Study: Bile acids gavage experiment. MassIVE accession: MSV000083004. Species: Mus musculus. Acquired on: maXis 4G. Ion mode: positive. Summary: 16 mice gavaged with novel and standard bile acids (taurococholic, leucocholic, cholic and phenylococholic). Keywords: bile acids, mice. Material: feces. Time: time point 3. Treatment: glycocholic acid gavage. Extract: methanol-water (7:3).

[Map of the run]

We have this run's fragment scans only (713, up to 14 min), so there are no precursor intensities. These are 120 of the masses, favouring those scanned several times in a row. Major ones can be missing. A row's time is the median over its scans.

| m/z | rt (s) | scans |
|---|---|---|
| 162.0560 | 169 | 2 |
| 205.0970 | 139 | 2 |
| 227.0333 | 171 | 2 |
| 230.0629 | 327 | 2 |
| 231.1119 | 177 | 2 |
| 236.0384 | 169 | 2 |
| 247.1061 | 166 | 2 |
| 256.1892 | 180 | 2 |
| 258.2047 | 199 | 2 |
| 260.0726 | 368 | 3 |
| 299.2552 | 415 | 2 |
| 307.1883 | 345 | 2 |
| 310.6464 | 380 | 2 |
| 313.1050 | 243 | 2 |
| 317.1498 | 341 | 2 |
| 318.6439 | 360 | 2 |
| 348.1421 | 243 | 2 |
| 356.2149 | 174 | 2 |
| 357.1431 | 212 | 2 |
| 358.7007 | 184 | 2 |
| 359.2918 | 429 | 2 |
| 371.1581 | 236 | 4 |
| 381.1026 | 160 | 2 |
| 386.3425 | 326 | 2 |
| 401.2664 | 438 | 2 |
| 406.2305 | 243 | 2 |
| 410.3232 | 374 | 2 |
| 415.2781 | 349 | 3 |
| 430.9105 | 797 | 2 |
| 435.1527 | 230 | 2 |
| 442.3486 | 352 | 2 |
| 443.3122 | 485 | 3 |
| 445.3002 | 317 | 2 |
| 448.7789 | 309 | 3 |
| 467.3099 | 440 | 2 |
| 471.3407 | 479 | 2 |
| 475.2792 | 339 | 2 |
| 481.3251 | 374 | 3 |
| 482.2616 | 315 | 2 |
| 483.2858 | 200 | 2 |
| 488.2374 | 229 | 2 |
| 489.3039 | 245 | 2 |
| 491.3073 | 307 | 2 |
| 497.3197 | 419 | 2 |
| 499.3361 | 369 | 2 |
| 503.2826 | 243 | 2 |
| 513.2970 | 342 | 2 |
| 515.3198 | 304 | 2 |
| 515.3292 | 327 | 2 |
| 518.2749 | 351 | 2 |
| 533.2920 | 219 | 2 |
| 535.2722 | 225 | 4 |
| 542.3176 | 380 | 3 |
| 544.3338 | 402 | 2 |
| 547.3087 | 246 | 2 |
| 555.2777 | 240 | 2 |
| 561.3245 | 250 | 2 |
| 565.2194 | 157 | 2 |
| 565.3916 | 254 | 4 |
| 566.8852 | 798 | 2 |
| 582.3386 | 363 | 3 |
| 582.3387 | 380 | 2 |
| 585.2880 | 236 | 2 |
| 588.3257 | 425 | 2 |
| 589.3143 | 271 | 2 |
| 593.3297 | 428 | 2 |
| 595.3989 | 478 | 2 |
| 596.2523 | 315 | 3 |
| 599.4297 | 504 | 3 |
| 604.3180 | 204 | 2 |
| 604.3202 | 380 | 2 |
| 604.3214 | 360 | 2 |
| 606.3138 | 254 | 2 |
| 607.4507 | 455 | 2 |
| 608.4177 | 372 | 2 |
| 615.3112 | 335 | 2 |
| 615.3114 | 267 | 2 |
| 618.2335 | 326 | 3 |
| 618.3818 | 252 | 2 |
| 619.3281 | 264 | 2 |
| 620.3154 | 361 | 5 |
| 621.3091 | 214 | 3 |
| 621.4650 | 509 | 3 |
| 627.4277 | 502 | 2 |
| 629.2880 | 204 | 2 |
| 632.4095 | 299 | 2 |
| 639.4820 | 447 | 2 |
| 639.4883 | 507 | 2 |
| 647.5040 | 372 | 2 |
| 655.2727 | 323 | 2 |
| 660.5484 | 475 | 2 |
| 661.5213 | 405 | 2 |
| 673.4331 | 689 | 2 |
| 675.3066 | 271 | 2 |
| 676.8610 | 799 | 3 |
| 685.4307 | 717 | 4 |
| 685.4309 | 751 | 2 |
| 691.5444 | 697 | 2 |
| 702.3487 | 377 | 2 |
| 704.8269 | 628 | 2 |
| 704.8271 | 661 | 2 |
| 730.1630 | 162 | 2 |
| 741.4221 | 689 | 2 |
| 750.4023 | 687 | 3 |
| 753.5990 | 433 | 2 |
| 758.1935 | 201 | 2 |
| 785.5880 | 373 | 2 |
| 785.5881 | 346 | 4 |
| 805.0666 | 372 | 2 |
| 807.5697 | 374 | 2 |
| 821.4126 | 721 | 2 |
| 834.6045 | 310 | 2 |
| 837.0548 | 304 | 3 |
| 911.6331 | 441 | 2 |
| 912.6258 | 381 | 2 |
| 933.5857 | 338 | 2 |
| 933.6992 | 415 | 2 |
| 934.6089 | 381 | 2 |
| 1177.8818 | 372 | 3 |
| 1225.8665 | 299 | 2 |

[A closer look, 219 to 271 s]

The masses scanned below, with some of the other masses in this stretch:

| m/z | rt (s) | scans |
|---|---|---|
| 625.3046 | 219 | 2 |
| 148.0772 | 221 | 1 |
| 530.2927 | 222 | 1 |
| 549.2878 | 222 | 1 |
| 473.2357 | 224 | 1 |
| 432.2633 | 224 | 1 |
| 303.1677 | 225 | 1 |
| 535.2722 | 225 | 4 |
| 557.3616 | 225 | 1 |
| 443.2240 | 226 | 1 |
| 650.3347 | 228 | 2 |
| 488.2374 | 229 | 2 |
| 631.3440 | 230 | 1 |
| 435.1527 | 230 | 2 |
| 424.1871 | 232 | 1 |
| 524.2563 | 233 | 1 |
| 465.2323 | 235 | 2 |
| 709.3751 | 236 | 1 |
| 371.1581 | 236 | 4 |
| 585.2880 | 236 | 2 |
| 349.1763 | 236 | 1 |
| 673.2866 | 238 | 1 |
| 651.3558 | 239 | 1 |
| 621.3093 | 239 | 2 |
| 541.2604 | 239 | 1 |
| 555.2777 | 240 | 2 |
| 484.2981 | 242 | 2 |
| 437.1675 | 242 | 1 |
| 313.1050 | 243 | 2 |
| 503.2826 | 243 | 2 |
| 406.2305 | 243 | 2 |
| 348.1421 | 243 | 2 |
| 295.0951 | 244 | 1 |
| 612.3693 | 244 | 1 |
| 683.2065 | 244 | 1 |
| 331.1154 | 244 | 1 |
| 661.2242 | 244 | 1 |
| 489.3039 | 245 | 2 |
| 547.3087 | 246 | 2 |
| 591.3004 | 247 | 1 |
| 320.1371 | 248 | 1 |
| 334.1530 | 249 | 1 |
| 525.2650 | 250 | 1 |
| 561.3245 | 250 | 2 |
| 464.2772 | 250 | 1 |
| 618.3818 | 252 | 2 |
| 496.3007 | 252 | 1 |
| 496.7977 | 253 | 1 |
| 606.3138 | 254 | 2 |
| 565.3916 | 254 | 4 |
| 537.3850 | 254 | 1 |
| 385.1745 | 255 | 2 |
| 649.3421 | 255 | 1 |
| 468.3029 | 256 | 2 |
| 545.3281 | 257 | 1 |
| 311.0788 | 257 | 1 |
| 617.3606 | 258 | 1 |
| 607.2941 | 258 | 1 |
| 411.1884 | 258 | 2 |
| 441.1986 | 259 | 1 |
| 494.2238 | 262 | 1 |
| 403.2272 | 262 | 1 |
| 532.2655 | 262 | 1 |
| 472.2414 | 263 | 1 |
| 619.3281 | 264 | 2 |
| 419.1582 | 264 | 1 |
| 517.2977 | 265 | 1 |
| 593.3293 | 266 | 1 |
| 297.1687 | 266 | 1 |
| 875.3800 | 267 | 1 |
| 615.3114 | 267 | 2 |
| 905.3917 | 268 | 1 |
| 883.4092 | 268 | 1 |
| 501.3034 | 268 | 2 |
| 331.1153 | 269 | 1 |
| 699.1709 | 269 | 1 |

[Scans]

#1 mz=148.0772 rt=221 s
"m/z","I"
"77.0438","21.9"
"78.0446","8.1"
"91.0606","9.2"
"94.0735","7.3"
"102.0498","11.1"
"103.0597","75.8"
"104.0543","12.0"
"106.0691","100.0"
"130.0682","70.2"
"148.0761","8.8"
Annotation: Ion formula probably C6H14NOS+. This spectrum alone may not be enough to confirm it. Confidence 0.66.
Peak assignments:
- 104.0543: C4H10NS+ (loss of C2H4O)
- 106.0691: C4H12NS+ (loss of C2H2O)
- 130.0682: C6H12NS+ (loss of H2O)

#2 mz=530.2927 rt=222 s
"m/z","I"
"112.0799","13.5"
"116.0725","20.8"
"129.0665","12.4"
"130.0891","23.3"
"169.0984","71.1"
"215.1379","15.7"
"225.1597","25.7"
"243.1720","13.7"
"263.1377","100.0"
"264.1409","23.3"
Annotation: Likely formula C27H39N5O6 ([M+H]+, ion C27H40N5O6+). This scan alone may not settle the call. Confidence 0.70.
Peak assignments:
- 129.0665: C5H9N2O2+
- 169.0984: C8H13N2O2+
- 225.1597: C12H21N2O2+
- 243.1720: C12H23N2O3+

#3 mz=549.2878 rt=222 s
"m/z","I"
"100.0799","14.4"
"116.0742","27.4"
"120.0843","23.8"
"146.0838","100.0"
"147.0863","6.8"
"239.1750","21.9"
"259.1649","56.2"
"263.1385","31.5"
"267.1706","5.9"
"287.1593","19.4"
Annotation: Ion formula probably C27H41N4O8+. Confidence 0.63.
Peak assignments:
- 146.0838: C9H10N2+•
- 239.1750: C13H23N2O2+
- 259.1649: C12H23N2O4+
- 263.1385: C14H19N2O3+
- 267.1706: C14H23N2O3+
- 287.1593: C13H23N2O5+

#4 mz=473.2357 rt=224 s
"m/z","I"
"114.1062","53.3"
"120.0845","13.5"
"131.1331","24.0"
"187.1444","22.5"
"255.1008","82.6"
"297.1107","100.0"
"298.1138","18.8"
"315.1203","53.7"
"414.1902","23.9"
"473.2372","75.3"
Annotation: Ion formula probably C24H33N4O6+. This spectrum alone may not be enough to confirm it. Confidence 0.69.
Structure candidates for C24H32N4O6 [M+H]+, most likely first:
- CC(C)C(NC(=O)C1CCCN1C(=O)C(Cc1ccccc1)NC(=O)C1CCC(=O)N1)C(=O)O (in silico), p=0.12
- something else, p=0.88
Peak assignments:
- 187.1444: C9H19N2O2+
- 315.1203: C16H17N3O4+•
- 414.1902: C23H28NO6+ (loss of CH5N3)
- 473.2372: C24H33N4O6+ (precursor)

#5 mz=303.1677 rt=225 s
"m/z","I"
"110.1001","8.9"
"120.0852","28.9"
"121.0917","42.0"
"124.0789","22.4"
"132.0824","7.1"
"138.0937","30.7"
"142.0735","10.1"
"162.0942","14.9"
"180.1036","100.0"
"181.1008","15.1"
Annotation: Ion formula probably C17H23N2O3+. This scan alone may not settle the call. Some main peaks are unassigned, so the spectrum may be mixed.

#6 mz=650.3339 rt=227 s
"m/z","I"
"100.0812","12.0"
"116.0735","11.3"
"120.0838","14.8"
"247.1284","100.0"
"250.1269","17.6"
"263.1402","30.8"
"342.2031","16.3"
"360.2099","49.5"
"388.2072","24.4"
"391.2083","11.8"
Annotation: Likely formula C31H47N5O10 ([M+H]+, ion C31H48N5O10+). Confidence 0.78. Class: Carboxylic acids and derivatives.
Peak assignments:
- 247.1284: C10H19N2O5+
- 263.1402: C14H19N2O3+
- 342.2031: C16H28N3O5+
- 360.2099: C11H30N5O8+
- 391.2083: C17H31N2O8+

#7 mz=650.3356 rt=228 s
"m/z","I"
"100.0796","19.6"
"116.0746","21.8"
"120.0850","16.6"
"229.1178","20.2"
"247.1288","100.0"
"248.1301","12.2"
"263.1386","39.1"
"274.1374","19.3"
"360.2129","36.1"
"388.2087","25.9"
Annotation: Likely formula C31H47N5O10 ([M+H]+, ion C31H48N5O10+). Confidence 0.79.
Peak assignments:
- 229.1178: C10H17N2O4+
- 247.1288: C10H19N2O5+
- 263.1386: C14H19N2O3+
- 274.1374: C6H20N5O7+
- 360.2129: C16H30N3O6+
- 388.2087: C17H30N3O7+

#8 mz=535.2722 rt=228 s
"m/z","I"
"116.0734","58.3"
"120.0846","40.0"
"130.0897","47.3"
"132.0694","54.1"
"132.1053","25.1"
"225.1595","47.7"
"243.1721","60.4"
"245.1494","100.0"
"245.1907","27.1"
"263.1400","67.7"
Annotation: Likely formula C26H38N4O8 ([M+H]+, ion C26H39N4O8+). Confidence 0.87. Class: Polypeptides. This scan alone may not settle the call.
Peak assignments:
- 132.0694: C8H8N2+•
- 225.1595: C12H21N2O2+
- 243.1721: C12H23N2O3+
- 245.1494: C11H21N2O4+
- 245.1907: C17H25O+
- 263.1400: C14H19N2O3+

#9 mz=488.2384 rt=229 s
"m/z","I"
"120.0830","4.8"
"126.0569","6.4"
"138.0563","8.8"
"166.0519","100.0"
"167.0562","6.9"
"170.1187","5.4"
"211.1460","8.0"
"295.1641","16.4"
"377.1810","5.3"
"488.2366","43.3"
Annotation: Small ions: 170.1187 C9H16NO2+, 138.0563 C7H8NO2+.

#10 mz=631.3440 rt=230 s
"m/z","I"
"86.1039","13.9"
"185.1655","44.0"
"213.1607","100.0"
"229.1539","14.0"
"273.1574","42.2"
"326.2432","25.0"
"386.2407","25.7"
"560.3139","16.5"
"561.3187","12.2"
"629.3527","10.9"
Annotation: Ion formula probably C29H48N6NaO8+. This ion alone may not settle the call. Confidence 0.52.
Peak assignments:
- 185.1655: C10H21N2O+

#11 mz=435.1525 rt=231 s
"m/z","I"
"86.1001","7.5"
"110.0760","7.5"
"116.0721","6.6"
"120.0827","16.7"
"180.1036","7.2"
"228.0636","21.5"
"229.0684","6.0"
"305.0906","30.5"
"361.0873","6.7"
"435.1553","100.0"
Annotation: No confident match or formula.

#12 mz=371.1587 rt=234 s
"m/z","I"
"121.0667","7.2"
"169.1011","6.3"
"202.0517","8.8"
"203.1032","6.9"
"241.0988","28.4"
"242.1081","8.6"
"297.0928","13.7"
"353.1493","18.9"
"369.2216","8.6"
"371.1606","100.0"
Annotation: Ion formula probably C20H23N2O5+. This scan alone may not settle the call.

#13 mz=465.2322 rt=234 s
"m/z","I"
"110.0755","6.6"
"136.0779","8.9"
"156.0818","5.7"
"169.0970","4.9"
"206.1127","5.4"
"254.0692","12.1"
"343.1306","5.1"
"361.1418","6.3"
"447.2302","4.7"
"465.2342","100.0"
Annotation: Small ions: 156.0818 C11H10N+.

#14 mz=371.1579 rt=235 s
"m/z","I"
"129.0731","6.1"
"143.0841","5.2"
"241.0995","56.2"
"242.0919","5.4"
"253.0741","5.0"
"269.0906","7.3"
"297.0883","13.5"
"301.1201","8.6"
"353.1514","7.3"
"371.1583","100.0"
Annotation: Ion formula probably C20H23N2O5+.

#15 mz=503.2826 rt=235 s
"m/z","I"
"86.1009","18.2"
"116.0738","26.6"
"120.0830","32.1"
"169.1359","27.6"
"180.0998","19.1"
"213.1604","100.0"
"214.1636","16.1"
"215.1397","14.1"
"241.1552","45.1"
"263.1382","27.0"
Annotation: Ion formula probably C26H39N4O6+. Confidence 0.57.
Peak assignments:
- 213.1604: C11H21N2O2+
- 215.1397: C10H19N2O3+
- 241.1552: C12H21N2O3+
- 263.1382: C14H19N2O3+

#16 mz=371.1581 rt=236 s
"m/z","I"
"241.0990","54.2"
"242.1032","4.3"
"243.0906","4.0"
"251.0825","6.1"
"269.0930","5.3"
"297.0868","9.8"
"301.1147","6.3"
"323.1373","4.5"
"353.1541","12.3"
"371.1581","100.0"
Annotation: Ion formula probably C20H23N2O5+. Confidence 0.55.
Peak assignments:
- 241.0990: C14H13N2O2+
- 243.0906: C17H11N2+
- 251.0825: C15H11N2O2+
- 269.0930: C15H13N2O3+
- 297.0868: C16H13N2O4+ (loss of C4H10O)
- 323.1373: C19H19N2O3+ (loss of CH4O2)
- 371.1581: C20H23N2O5+ (precursor)

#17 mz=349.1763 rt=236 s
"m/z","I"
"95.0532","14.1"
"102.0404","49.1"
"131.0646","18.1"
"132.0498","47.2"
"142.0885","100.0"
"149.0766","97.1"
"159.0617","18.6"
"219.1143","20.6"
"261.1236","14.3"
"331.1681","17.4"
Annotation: Precursor loses H2O to 331.1681.

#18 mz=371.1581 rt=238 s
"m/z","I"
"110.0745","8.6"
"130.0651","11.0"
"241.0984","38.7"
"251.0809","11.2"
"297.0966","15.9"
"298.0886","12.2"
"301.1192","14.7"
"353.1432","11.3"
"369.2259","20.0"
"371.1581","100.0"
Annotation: Ion formula probably C20H23N2O5+. This scan alone may not settle the call.

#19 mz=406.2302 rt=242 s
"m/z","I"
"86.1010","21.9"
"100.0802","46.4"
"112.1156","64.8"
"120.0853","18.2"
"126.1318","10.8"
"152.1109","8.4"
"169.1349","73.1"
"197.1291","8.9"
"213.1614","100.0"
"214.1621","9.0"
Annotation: Likely formula C21H31N3O5 ([M+H]+, ion C21H32N3O5+). This scan alone may not settle the call. Confidence 0.71.
Peak assignments:
- 169.1349: C9H17N2O+
- 197.1291: C10H17N2O2+
- 213.1614: C11H21N2O2+

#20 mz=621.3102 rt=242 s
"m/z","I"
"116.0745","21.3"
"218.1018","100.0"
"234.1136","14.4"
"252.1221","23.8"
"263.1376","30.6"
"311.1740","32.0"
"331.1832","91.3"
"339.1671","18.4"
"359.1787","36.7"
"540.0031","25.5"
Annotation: Likely formula C30H44N4O10 ([M+H]+, ion C30H45N4O10+). Confidence 0.87.
Peak assignments:
- 218.1018: C9H16NO5+
- 234.1136: C13H16NO3+
- 359.1787: C11H27N4O9+

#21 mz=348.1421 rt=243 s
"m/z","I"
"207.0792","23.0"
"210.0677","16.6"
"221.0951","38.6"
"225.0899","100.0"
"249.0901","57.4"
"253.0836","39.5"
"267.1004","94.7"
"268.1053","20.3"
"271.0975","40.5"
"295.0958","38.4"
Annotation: Likely formula C18H18O6 ([M+NH4]+, ion C18H22NO6+). Confidence 0.78.
Structure candidates for C18H18O6 [M+NH4]+, most likely first:
- O=C(O)CCc1ccc(O)c(-c2cc(CCC(=O)O)ccc2O)c1, p=0.27
- O=C(O)CCCC1=C(CCCC(=O)O)C(=O)c2ccccc2C1=O, p=0.04
- something else, p=0.69
Peak assignments:
- 207.0792: C15H11O+
- 210.0677: C14H10O2+•
- 221.0951: C16H13O+
- 225.0899: C15H13O2+
- 249.0901: C17H13O2+
- 267.1004: C17H15O3+
- 271.0975: C16H15O4+ (loss of C2H7NO2)
- 295.0958: C18H15O4+ (loss of 2 H2O + NH3)

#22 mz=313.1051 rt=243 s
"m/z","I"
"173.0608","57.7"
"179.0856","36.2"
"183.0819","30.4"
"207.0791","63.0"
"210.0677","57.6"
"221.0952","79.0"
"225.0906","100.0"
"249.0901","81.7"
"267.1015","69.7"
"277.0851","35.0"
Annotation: Appears at about the same time as scan 21, and the two masses fit one molecule, C18H18O6, as [M+NH4]+ there and [M+H-H2O]+ here. That would make the ion C18H17O5+.
Peak assignments:
- 173.0608: C11H9O2+
- 179.0856: C14H11+
- 183.0819: C13H11O+
- 210.0677: C14H10O2+•
- 221.0952: C16H13O+ (loss of C2H4O4)
- 225.0906: C15H13O2+ (loss of C3H4O3)
- 249.0901: C17H13O2+ (loss of CH2O2 + H2O)
- 267.1015: C17H15O3+ (loss of CH2O2)
- 277.0851: C18H13O3+ (loss of 2 H2O)

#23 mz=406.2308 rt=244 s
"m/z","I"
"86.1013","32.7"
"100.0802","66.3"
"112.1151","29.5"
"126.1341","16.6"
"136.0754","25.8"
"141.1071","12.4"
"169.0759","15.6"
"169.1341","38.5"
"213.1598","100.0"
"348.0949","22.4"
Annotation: Likely formula C21H31N3O5 ([M+H]+, ion C21H32N3O5+). Some main peaks are unassigned, so the spectrum may be mixed.

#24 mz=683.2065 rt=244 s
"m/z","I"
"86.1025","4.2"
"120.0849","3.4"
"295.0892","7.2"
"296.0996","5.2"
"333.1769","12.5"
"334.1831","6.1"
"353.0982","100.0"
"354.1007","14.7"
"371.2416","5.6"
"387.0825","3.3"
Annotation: Appears at about the same time as scan 21, and the two masses fit one molecule, C18H18O6, as [M+NH4]+ there and [2M+Na]+ here. The ion is then C36H36NaO12+.

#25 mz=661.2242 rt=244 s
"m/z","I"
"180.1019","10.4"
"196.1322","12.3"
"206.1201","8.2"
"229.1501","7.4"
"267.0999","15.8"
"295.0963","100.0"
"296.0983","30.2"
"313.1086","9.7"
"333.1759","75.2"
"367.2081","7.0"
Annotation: No confident match or formula.

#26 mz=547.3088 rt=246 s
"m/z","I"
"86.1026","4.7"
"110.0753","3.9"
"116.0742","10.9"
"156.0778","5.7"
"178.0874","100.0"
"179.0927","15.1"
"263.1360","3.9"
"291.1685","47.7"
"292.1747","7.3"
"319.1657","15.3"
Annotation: Likely formula C28H42N4O7 ([M+H]+, ion C28H43N4O7+). Confidence 0.78.
Peak assignments:
- 156.0778: C6H10N3O2+
- 178.0874: C10H12NO2+
- 319.1657: C17H23N2O4+

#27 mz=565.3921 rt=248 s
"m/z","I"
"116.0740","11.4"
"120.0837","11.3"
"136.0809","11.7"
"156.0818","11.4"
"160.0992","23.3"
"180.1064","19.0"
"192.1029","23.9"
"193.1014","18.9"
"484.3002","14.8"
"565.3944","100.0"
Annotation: Likely formula C30H52N4O6 ([M+H]+, ion C30H53N4O6+). Confidence 0.71. Class: Steroids and steroid derivatives. This scan alone may not settle the call.
Peak assignments:
- 156.0818: C11H10N+
- 160.0992: C10H12N2+•
- 192.1029: C11H14NO2+
- 193.1014: C15H13+
- 565.3944: C30H53N4O6+ (precursor)

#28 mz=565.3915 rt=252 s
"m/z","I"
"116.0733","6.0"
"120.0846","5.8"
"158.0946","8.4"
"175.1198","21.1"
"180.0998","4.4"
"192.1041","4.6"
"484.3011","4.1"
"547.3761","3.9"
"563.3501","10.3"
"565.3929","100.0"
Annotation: Likely formula C30H52N4O6 ([M+H]+, ion C30H53N4O6+). Confidence 0.73. Class: Steroids and steroid derivatives. This scan alone may not settle the call.
Peak assignments:
- 175.1198: C6H15N4O2+
- 565.3929: C30H53N4O6+ (precursor)

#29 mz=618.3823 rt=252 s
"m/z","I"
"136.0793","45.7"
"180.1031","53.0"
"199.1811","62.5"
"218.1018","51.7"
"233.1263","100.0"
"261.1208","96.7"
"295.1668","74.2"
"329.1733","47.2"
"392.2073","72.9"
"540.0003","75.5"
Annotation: Ion formula probably C32H52N5O7+. Confidence 0.51.
Structure candidates for C32H51N5O7 [M+H]+, most likely first:
- CCC(C)C(N)C(=O)N1CCCC1C(=O)NC(Cc1ccc(O)cc1)C(=O)NC(C(=O)NC(CC(C)C)C(=O)O)C(C)CC, p=0.15
- CCC(C)C(NC(=O)C(Cc1ccc(O)cc1)NC(=O)C1CCCN1C(=O)CCCCCN)C(=O)NC(CC(C)C)C(=O)O, p=0.04
- something else, p=0.81
Peak assignments:
- 180.1031: C10H14NO2+
- 199.1811: C11H23N2O+
- 218.1018: C9H16NO5+
- 261.1208: C9H17N4O5+
- 295.1668: C15H23N2O4+
- 392.2073: C21H30NO6+

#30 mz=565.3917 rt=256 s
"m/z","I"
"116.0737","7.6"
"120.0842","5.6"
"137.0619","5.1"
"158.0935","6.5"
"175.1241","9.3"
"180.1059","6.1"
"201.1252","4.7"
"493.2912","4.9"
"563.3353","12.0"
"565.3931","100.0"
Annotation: The ion is C30H53N4O6+. This scan alone may not settle the call.

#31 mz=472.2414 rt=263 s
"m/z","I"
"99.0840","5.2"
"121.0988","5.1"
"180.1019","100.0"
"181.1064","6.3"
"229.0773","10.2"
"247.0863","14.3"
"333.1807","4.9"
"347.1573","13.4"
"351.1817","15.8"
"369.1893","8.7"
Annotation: Ion formula probably C25H34N3O6+. Confidence 0.55.
Peak assignments:
- 180.1019: C10H14NO2+
- 229.0773: C16H9N2+
- 247.0863: C16H11N2O+
- 333.1807: C18H25N2O4+
- 351.1817: C19H27O6+

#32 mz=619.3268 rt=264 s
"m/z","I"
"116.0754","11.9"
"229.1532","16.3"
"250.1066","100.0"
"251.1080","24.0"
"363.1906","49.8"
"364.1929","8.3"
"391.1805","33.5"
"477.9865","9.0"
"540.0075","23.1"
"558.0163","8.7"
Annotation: Ion formula probably C31H47N4O9+. Confidence 0.72.
Peak assignments:
- 250.1066: C13H16NO4+
- 391.1805: C15H27N4O8+

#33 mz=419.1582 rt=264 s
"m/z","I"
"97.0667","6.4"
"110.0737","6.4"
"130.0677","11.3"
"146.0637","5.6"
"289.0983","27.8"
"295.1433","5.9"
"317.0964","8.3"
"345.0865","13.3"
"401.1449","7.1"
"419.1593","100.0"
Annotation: Ion formula probably C24H23N2O5+. Confidence 0.53.
Peak assignments:
- 289.0983: C18H13N2O2+
- 295.1433: C18H19N2O2+
- 345.0865: C20H13N2O4+ (loss of C4H10O)
- 419.1593: C24H23N2O5+ (precursor)

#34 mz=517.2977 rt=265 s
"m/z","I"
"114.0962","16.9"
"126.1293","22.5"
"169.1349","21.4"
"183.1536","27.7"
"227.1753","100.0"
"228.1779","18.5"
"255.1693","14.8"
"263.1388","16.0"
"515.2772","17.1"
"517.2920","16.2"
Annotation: Small ions: 169.1349 C9H17N2O+.

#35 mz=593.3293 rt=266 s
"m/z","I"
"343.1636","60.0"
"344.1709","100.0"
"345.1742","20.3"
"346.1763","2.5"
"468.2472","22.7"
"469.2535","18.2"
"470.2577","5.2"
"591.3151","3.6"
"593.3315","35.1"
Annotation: Likely formula C33H44N4O6 ([M+H]+, ion C33H45N4O6+). Confidence 0.73. Class: Tetrapyrroles and derivatives.
Structure candidates for C33H44N4O6 [M+H]+, most likely first:
- CCC1=C(C)C(Cc2[nH]c(C=C3N=C(CC4NC(=O)C(C)C4CC)C(C)=C3CCC(=O)O)c(CCC(=O)O)c2C)NC1=O (in silico), p=0.16
- something else, p=0.84
Peak assignments:
- 468.2472: C26H34N3O5+
- 593.3315: C33H45N4O6+ (precursor)

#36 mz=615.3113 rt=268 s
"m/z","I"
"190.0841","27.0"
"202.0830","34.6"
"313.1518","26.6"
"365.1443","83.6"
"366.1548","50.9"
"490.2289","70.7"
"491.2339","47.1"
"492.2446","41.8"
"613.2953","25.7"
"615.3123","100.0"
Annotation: Elutes with scan 35, and together they fit one molecule, C33H44N4O6, as [M+H]+ there and [M+Na]+ here. [M+Na]+ of C33H44N4O6; best candidate, uncertain: Urobilinogen, CCC1=C(C)C(Cc2[nH]c(Cc3[nH]c(CC4NC(=O)C(C)=C4CC)c(C)c3CCC(=O)O)c(CCC(=O)O)c2C)NC1=O. Confidence 0.60. Class: Tetrapyrroles and derivatives.
Structure candidates for C33H44N4O6 [M+Na]+, most likely first:
- Urobilinogen, CCC1=C(C)C(Cc2[nH]c(Cc3[nH]c(CC4NC(=O)C(C)=C4CC)c(C)c3CCC(=O)O)c(CCC(=O)O)c2C)NC1=O, p=0.60
- CCC1=C(C)C(Cc2[nH]c(Cc3[nH]c(CC4NC(=O)C(CC)=C4C)c(C)c3CCC(=O)O)c(CCC(=O)O)c2C)NC1=O, p=0.05
- something else, p=0.35
Peak assignments:
- 190.0841: C9H13NNaO2+
- 490.2289: C26H33N3NaO5+
- 492.2446: C26H35N3NaO5+
- 615.3123: C33H44N4NaO6+ (precursor)

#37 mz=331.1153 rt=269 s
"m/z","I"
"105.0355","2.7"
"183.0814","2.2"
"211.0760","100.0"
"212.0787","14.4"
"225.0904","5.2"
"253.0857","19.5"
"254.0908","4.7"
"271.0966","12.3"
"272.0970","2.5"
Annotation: Ion formula probably C18H19O6+. Confidence 0.70.
Peak assignments:
- 211.0760: C14H11O2+
- 225.0904: C15H13O2+
- 253.0857: C16H13O3+ (loss of C2H6O3)
- 271.0966: C16H15O4+ (loss of C2H4O2)

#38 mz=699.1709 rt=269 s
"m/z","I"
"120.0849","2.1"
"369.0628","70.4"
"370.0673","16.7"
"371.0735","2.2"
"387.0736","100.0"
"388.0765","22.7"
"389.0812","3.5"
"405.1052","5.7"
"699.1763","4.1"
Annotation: Ion formula probably C30H35O19+. This scan alone may not settle the call. Confidence 0.76.
Peak assignments:
- 369.0628: C19H13O8+
- 387.0736: C19H15O9+
- 405.1052: C16H21O12+
- 699.1763: C30H35O19+ (precursor)

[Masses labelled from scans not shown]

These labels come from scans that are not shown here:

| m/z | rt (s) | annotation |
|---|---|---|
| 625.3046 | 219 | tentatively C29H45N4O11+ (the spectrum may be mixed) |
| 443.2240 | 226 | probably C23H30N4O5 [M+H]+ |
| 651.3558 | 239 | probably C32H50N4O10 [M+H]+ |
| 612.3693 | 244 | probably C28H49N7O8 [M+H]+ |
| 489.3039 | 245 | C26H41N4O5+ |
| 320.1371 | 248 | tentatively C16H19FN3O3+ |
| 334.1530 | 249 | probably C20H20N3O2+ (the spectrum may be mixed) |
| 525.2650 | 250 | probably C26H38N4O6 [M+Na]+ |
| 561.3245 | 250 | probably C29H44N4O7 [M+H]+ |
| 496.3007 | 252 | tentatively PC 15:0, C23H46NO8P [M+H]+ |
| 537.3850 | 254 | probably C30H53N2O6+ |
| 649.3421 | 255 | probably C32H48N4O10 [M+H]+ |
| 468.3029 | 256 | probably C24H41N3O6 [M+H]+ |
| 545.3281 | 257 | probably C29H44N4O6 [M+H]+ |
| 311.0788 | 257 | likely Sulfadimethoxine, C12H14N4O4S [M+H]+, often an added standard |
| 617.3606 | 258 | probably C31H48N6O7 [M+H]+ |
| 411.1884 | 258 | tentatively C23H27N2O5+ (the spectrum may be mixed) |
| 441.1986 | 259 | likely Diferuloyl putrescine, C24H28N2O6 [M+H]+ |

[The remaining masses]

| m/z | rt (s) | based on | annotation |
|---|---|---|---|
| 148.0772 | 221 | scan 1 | tentatively C6H14NOS+ |
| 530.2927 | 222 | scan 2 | probably C27H39N5O6 [M+H]+ |
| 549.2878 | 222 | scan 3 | tentatively C27H41N4O8+ |
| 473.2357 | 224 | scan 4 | tentatively C24H33N4O6+ |
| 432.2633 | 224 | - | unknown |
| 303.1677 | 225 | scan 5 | tentatively C17H23N2O3+ (the spectrum may be mixed) |
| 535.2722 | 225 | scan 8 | probably C26H38N4O8 [M+H]+ |
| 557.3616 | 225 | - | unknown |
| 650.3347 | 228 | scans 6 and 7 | probably C31H47N5O10 [M+H]+ |
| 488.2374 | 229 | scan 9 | unknown |
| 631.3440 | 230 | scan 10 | tentatively C29H48N6NaO8+ |
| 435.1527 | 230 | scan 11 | unknown |
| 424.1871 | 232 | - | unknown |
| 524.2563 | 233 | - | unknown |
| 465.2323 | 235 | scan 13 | unknown |
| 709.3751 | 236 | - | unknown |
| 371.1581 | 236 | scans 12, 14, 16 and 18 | tentatively C20H23N2O5+ |
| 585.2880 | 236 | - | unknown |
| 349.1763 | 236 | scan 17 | unknown |
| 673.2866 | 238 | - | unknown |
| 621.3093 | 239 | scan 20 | probably C30H44N4O10 [M+H]+ |
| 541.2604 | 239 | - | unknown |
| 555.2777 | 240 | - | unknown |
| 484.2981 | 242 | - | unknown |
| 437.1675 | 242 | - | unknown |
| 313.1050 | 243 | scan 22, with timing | probably [M+H-H2O]+ of the molecule that gives 348.1421 (C18H18O6) |
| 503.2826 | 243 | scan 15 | tentatively C26H39N4O6+ |
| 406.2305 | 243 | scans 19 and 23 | probably C21H31N3O5 [M+H]+ |
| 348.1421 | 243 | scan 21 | probably C18H18O6 [M+NH4]+ |
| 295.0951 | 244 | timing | probably [M+H-2H2O]+ of the molecule that gives 348.1421 (C18H18O6) |
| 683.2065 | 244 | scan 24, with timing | probably [2M+Na]+ of the molecule that gives 348.1421 (C18H18O6) |
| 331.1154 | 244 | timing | probably [M+H]+ of the molecule that gives 348.1421 (C18H18O6) |
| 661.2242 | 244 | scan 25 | unknown |
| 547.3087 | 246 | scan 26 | probably C28H42N4O7 [M+H]+ |
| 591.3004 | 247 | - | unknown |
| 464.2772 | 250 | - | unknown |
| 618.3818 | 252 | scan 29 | tentatively C32H52N5O7+ |
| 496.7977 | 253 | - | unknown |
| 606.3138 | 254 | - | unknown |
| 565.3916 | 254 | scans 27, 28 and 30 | probably C30H52N4O6 [M+H]+ |
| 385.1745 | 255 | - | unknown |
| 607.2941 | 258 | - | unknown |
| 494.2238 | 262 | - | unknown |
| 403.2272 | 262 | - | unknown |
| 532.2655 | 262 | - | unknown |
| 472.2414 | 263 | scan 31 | tentatively C25H34N3O6+ |
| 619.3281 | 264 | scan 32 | tentatively C31H47N4O9+ |
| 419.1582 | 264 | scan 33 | tentatively C24H23N2O5+ |
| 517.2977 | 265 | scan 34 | unknown |
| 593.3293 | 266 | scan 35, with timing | probably [M+H]+ of the molecule that gives 615.3114 (tentatively Urobilinogen) |
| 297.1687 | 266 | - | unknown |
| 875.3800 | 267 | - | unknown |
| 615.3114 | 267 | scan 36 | tentatively Urobilinogen, C33H44N4O6 [M+Na]+ |
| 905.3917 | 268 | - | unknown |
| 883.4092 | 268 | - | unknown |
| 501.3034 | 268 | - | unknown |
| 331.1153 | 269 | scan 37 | tentatively C18H19O6+ |
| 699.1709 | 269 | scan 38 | tentatively C30H35O19+ |

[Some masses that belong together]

- At 243 s, 5 masses probably come from one molecule, C18H18O6: 348.1421 [M+NH4]+, 331.1154 [M+H]+, 313.1050 [M+H-H2O]+, 295.0951 [M+H-2H2O]+ and 683.2065 [2M+Na]+.
- At 267 s, 2 masses probably come from one molecule, tentatively Urobilinogen (C33H44N4O6): 615.3114 [M+Na]+ and 593.3293 [M+H]+.